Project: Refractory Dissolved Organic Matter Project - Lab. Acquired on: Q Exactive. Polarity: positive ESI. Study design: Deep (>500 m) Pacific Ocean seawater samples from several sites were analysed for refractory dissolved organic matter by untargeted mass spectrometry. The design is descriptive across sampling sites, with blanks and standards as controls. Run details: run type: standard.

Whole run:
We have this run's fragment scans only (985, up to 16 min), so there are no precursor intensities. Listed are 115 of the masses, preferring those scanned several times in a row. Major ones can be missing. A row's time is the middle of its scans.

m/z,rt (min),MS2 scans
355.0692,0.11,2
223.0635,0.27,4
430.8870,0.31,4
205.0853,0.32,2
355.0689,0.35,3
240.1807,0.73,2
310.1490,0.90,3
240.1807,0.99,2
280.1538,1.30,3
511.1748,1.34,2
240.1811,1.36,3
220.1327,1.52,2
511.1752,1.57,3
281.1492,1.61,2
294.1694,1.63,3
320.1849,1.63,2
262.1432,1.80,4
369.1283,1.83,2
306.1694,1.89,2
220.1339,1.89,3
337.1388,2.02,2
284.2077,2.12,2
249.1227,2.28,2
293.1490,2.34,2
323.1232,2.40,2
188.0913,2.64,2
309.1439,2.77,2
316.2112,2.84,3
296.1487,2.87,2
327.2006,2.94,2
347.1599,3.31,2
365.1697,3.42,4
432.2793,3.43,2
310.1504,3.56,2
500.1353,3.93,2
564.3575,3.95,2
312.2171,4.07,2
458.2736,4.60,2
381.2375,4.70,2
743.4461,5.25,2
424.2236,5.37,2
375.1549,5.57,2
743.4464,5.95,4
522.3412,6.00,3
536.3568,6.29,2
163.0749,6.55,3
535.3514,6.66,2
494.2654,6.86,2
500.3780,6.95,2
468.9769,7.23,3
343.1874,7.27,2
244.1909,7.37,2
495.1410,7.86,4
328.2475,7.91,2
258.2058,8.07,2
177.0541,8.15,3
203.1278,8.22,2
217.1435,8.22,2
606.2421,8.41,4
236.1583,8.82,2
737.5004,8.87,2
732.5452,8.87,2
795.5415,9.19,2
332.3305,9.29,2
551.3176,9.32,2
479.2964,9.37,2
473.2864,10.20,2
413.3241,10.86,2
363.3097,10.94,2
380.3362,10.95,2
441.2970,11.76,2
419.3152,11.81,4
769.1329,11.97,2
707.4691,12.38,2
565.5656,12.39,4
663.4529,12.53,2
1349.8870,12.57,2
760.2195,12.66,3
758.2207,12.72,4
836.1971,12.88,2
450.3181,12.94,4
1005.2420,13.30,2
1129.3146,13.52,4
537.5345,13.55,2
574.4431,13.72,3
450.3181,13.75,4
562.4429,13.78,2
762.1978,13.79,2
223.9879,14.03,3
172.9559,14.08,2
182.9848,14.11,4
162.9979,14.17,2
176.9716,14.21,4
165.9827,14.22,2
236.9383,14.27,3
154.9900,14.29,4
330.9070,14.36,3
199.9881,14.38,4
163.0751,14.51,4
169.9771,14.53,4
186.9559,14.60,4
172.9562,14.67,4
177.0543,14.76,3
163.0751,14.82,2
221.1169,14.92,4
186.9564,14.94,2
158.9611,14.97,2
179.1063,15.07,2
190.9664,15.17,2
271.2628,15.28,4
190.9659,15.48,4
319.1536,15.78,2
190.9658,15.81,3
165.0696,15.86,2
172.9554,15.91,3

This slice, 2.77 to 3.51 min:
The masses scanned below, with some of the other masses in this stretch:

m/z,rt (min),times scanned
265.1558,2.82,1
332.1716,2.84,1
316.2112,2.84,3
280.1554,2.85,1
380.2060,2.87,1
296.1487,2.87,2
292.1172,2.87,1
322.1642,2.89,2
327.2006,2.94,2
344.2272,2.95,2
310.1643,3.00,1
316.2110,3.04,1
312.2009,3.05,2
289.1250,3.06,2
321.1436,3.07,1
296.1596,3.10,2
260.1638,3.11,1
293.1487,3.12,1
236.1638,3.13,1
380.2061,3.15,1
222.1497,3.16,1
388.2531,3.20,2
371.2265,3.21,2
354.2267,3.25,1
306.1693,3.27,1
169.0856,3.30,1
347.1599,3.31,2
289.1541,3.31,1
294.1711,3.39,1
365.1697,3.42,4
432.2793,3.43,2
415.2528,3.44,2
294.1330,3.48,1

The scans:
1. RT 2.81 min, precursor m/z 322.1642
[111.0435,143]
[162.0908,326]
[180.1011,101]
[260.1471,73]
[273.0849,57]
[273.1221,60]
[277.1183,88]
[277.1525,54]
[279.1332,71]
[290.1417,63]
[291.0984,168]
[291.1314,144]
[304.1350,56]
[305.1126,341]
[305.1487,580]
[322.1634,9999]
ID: Tentative composition C17H24NO5+. A better scan would help confirm this.

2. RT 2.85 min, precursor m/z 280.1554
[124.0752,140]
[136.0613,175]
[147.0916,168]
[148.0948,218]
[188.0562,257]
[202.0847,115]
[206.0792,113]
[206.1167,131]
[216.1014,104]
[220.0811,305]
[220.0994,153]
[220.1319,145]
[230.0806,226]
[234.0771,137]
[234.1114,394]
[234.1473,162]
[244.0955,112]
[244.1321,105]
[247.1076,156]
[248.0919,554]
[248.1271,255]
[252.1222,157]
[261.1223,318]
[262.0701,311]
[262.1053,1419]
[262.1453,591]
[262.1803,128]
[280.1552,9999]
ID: Probably not a sample metabolite as such: calcium adduct ion, CaC12H27NO2Na+. Confidence 0.50.

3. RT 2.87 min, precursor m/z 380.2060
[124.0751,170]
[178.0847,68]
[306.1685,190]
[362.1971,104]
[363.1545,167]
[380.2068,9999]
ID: C20H30NO6+; most likely C20H29NO6 as [M+H]+. No structure assigned. Confidence 0.72.

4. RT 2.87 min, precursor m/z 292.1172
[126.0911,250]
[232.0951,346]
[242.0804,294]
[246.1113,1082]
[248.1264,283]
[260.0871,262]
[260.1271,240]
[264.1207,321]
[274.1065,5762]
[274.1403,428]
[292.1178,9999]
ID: Fragment formulas: 274.1065 C15H16NO4+, 246.1113 C14H16NO3+. C15H18NO5+; most likely C15H17NO5 as [M+H]+. No structure assigned. Confidence 0.87.

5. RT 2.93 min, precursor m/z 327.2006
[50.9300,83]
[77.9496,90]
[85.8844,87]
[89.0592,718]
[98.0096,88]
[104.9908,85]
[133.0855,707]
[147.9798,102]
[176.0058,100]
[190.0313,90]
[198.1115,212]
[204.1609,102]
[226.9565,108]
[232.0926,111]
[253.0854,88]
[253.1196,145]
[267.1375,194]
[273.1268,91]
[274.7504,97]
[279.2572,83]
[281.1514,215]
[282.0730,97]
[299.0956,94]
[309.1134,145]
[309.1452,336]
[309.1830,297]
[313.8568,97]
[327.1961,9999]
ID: By mass alone: 133.0855 C6H13O3+, 89.0592 C4H9O2+. Possible markers: 133.0855 (polyethylene glycol unit), 89.0592 (polyethylene glycol unit). Formula: undetermined. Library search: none.

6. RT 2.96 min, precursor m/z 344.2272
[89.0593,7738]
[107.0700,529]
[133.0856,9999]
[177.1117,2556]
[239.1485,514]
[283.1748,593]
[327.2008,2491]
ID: Assigned ions: 133.0856 C6H13O3+, 89.0593 C4H9O2+. C14H30O8, seen as [M+NH4]+; assigned to heptaethylene glycol, OCCOCCOCCOCCOCCOCCOCCO. Confidence 0.96.
Structure candidates for C14H30O8 [M+NH4]+, most likely first: heptaethylene glycol, OCCOCCOCCOCCOCCOCCOCCO: 0.96 | none of these: 0.04

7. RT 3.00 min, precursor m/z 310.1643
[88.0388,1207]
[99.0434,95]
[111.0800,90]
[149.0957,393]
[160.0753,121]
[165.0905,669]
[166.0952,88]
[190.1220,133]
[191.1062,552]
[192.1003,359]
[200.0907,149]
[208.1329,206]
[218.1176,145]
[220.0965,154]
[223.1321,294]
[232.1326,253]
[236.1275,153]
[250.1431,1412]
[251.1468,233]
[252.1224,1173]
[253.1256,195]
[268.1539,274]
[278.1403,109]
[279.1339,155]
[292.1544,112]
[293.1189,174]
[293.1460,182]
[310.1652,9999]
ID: Peaks explained: 250.1431 C14H20NO3+, 88.0388 C3H6NO2+. Ion formula C16H24NO5+; adduct and structure open. Confidence 1.00.

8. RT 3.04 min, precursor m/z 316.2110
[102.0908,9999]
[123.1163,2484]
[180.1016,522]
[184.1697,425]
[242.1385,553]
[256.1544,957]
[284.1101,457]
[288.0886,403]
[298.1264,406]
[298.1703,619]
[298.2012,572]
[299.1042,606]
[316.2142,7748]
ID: Fragment formulas: 123.1163 C9H15+, 102.0908 C5H12NO+. C16H30NO5+; most likely C16H29NO5 as [M+H]+. No structure assigned. Confidence 0.90.

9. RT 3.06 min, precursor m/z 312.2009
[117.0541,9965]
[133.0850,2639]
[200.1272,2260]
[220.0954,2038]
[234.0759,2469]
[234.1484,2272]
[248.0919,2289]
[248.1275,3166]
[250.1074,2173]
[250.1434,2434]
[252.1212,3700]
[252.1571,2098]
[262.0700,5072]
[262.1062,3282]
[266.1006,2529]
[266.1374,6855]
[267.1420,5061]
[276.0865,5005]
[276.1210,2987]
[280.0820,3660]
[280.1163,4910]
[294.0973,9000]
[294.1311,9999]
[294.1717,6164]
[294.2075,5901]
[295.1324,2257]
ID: Mass differences fit C2H7N to 267.1420. Tentative composition C13H30NO7+. A better scan would help confirm this.

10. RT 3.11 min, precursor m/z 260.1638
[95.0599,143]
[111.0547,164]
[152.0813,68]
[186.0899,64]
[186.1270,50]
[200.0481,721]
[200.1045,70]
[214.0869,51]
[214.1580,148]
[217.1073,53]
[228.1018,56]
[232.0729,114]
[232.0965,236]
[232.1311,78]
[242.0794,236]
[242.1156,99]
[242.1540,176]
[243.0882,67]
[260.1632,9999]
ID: Mass differences fit H2O to 242.1540, CH2O2 to 214.1580. By mass alone: 95.0599 C5H7N2+. Formula: undetermined. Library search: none.

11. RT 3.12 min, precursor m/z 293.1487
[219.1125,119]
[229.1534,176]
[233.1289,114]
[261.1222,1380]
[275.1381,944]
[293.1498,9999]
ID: Fragments: 275.1381 C15H19N2O3+, 261.1222 C14H17N2O3+, 219.1125 C12H15N2O2+. C15H21N2O4+; most likely C15H20N2O4 as [M+H]+. No structure assigned. Confidence 0.91.

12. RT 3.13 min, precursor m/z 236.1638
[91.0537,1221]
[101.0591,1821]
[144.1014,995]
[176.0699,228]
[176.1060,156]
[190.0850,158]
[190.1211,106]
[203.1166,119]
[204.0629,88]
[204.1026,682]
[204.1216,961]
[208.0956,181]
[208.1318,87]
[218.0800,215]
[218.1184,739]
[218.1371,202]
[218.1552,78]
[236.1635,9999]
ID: Tentative composition C14H22NO2+. The call may need more than this one scan. Confidence 0.84.
Structure candidates, most likely first: benzyl-(4-methoxy-4-oxobutyl)-dimethylazanium, COC(=O)CCC[N+](C)(C)Cc1ccccc1 as [M]+: 0.17 | 5-(1-phenylpropan-2-ylamino)pentanoic acid, CC(Cc1ccccc1)NCCCCC(=O)O as [M+H]+: 0.04 | none of these: 0.79

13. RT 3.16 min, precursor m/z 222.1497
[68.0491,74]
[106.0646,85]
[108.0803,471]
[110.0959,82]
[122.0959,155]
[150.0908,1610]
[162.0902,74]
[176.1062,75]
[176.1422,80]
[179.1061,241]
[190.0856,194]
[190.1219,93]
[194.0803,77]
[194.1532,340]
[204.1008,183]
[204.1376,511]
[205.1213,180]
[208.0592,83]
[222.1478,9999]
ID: By mass alone: 150.0908 C9H12NO+, 122.0959 C8H12N+, 110.0959 C7H12N+, 108.0803 C7H10N+, 106.0646 C7H8N+. Formula: undetermined. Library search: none.

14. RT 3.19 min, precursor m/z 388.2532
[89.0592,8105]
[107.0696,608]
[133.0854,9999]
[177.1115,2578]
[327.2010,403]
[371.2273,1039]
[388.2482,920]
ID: Fragments: 177.1115 C8H17O4+, 133.0854 C6H13O3+, 107.0696 C4H11O3+, 89.0592 C4H9O2+. Likely Octaethylene glycol, OCCOCCOCCOCCOCCOCCOCCOCCO (C16H34O9, [M+NH4]+). Confidence 0.89.
Structure candidates for C16H34O9 [M+NH4]+, most likely first: Octaethylene glycol, OCCOCCOCCOCCOCCOCCOCCOCCO: 0.89 | none of these: 0.11

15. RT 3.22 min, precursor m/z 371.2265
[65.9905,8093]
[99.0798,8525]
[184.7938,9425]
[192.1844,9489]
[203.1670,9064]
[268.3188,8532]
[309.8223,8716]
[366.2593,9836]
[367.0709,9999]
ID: Elutes with scan 14, and the two masses fit one molecule, C16H34O9, as [M+NH4]+ there and [M+H]+ here. So this ion is probably C16H35O9+.

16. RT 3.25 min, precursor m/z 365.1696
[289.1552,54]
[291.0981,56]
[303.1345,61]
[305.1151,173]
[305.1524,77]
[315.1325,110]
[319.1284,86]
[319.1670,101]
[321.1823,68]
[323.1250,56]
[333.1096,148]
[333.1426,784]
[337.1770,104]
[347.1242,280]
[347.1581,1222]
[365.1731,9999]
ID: Mass differences fit H2O to 347.1581, CH4O to 333.1426. Candidate ion formulas, none certain: C18H25N2O6+, score 0.90. If right, neutral C18H24N2O6, [M+H]+. If C18H25N2O6+: fragment formulas: 347.1581 C18H23N2O5+, 333.1426 C17H21N2O5+, 319.1284 C16H19N2O5+, 315.1325 C17H19N2O4+. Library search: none.

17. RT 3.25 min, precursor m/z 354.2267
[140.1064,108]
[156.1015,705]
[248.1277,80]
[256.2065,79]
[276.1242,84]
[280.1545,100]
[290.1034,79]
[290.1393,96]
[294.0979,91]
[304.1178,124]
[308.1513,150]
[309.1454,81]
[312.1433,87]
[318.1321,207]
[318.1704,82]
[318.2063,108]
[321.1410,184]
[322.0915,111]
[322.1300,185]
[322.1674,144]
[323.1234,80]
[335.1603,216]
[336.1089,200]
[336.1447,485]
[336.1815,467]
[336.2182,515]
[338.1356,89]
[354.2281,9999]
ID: Mass differences fit 2 H2O to 318.2063. Fragment formulas: 156.1015 C8H14NO2+, 140.1064 C8H14NO+. Tentative composition C19H32NO5+.

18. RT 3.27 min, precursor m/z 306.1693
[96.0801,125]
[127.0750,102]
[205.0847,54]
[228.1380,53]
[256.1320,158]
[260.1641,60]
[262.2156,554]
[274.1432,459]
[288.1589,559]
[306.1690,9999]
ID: Mass differences fit H2O to 288.1589, CH4O to 274.1432, CH2O2 to 260.1641. Peaks explained: 288.1589 C17H22NO3+, 274.1432 C16H20NO3+, 260.1641 C16H22NO2+, 256.1320 C16H18NO2+, 127.0750 C7H11O2+, 96.0801 C6H10N+. C17H24NO4+; most likely C17H23NO4 as [M+H]+. No structure assigned. Confidence 0.89.
Structure candidates for C17H23NO4 [M+H]+, most likely first: COC1CC=C2CCN3CCCC4(O)COC(=O)C=C4C23C1: 0.21 | COC1CC=C2CCN3CCCC4(CO)OC(=O)C=C4C23C1: 0.06 | CCC1=CC2CC3(OC(=O)C=C13)C1CCC(C(OC)OC)N21: 0.04 | COC(=O)CCC1CC2=CC(=O)OC23CC1N1CCCCC13 (in silico): 0.03 | none of these: 0.66

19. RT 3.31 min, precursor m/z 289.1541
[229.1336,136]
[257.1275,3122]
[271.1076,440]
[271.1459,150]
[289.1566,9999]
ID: Mass differences fit CH4O to 257.1275. Candidate ion formulas, none certain: C16H21N2O3+, score 0.82. If right, neutral C16H20N2O3, [M+H]+. If C16H21N2O3+: peaks explained: 257.1275 C15H17N2O2+, 229.1336 C14H17N2O+. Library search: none.

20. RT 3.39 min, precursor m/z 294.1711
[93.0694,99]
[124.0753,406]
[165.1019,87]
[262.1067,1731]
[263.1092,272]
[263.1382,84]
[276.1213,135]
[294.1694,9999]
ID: By mass alone: 124.0753 C7H10NO+, 93.0694 C7H9+. Formula: undetermined. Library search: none.

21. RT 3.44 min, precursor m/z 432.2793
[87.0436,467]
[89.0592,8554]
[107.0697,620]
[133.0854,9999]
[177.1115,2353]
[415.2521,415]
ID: Fragment formulas: 133.0854 C6H13O3+, 89.0592 C4H9O2+. Likely Nonaethylene glycol, OCCOCCOCCOCCOCCOCCOCCOCCOCCO (C18H38O10, [M+NH4]+). Confidence 0.88.
Structure candidates for C18H38O10 [M+NH4]+, most likely first: Nonaethylene glycol, OCCOCCOCCOCCOCCOCCOCCOCCOCCO: 0.88 | none of these: 0.12

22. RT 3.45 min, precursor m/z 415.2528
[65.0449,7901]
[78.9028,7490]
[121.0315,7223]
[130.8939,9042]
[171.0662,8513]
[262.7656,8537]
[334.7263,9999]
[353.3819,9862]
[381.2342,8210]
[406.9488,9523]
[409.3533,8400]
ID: Comes out with scan 21, and together they fit one molecule, C18H38O10, as [M+NH4]+ there and [M+H]+ here. That would make the ion C18H39O10+.

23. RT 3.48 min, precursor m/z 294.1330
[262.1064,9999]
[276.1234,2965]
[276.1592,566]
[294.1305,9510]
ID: Mass differences fit CH4O to 262.1064. C15H20NO5+; most likely C15H19NO5 as [M+H]+. No structure assigned. Confidence 0.85.

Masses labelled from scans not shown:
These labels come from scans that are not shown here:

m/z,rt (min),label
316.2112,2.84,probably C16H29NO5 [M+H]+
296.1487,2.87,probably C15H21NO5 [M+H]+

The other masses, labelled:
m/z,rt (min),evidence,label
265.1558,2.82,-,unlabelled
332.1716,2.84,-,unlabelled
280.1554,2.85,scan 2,probably a calcium adduct ion
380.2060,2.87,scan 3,probably C20H29NO6 [M+H]+
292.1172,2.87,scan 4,probably C15H17NO5 [M+H]+
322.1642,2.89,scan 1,tentatively C17H24NO5+
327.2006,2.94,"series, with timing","probably [M+H]+ of the molecule that gives 344.2272 (heptaethylene glycol), usually a lab contaminant"
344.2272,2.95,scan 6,"heptaethylene glycol, C14H30O8 [M+NH4]+, usually a lab contaminant"
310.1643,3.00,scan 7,C16H24NO5+
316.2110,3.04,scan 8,probably C16H29NO5 [M+H]+
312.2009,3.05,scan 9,tentatively C13H30NO7+
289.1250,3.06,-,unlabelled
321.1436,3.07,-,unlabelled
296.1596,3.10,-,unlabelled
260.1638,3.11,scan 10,unlabelled
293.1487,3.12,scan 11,probably C15H20N2O4 [M+H]+
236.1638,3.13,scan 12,tentatively C14H22NO2+
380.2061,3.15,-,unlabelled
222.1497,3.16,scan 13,unlabelled
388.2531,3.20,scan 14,"likely Octaethylene glycol, C16H34O9 [M+NH4]+, usually a lab contaminant"
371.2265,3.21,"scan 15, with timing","probably [M+H]+ of the molecule that gives 388.2531 (likely Octaethylene glycol), usually a lab contaminant"
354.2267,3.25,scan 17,tentatively C19H32NO5+
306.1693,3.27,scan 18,probably C17H23NO4 [M+H]+
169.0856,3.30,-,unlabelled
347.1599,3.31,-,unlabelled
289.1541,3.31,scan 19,unlabelled
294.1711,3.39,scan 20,unlabelled
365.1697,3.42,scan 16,unlabelled
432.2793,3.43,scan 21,"likely Nonaethylene glycol, C18H38O10 [M+NH4]+, usually a lab contaminant"
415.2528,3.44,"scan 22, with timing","probably [M+H]+ of the molecule that gives 432.2793 (likely Nonaethylene glycol), usually a lab contaminant"
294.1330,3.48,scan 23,probably C15H19NO5 [M+H]+

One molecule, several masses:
- At 2.95 min, 2 masses probably come from one molecule, heptaethylene glycol (C14H30O8), usually a lab contaminant: 344.2272 [M+NH4]+ and 327.2006 [M+H]+.
- At 3.20 min, 2 masses probably come from one molecule, likely Octaethylene glycol (C16H34O9), usually a lab contaminant: 388.2531 [M+NH4]+ and 371.2265 [M+H]+.
- At 3.43 min, 2 masses probably come from one molecule, likely Nonaethylene glycol (C18H38O10), usually a lab contaminant: 432.2793 [M+NH4]+ and 415.2528 [M+H]+.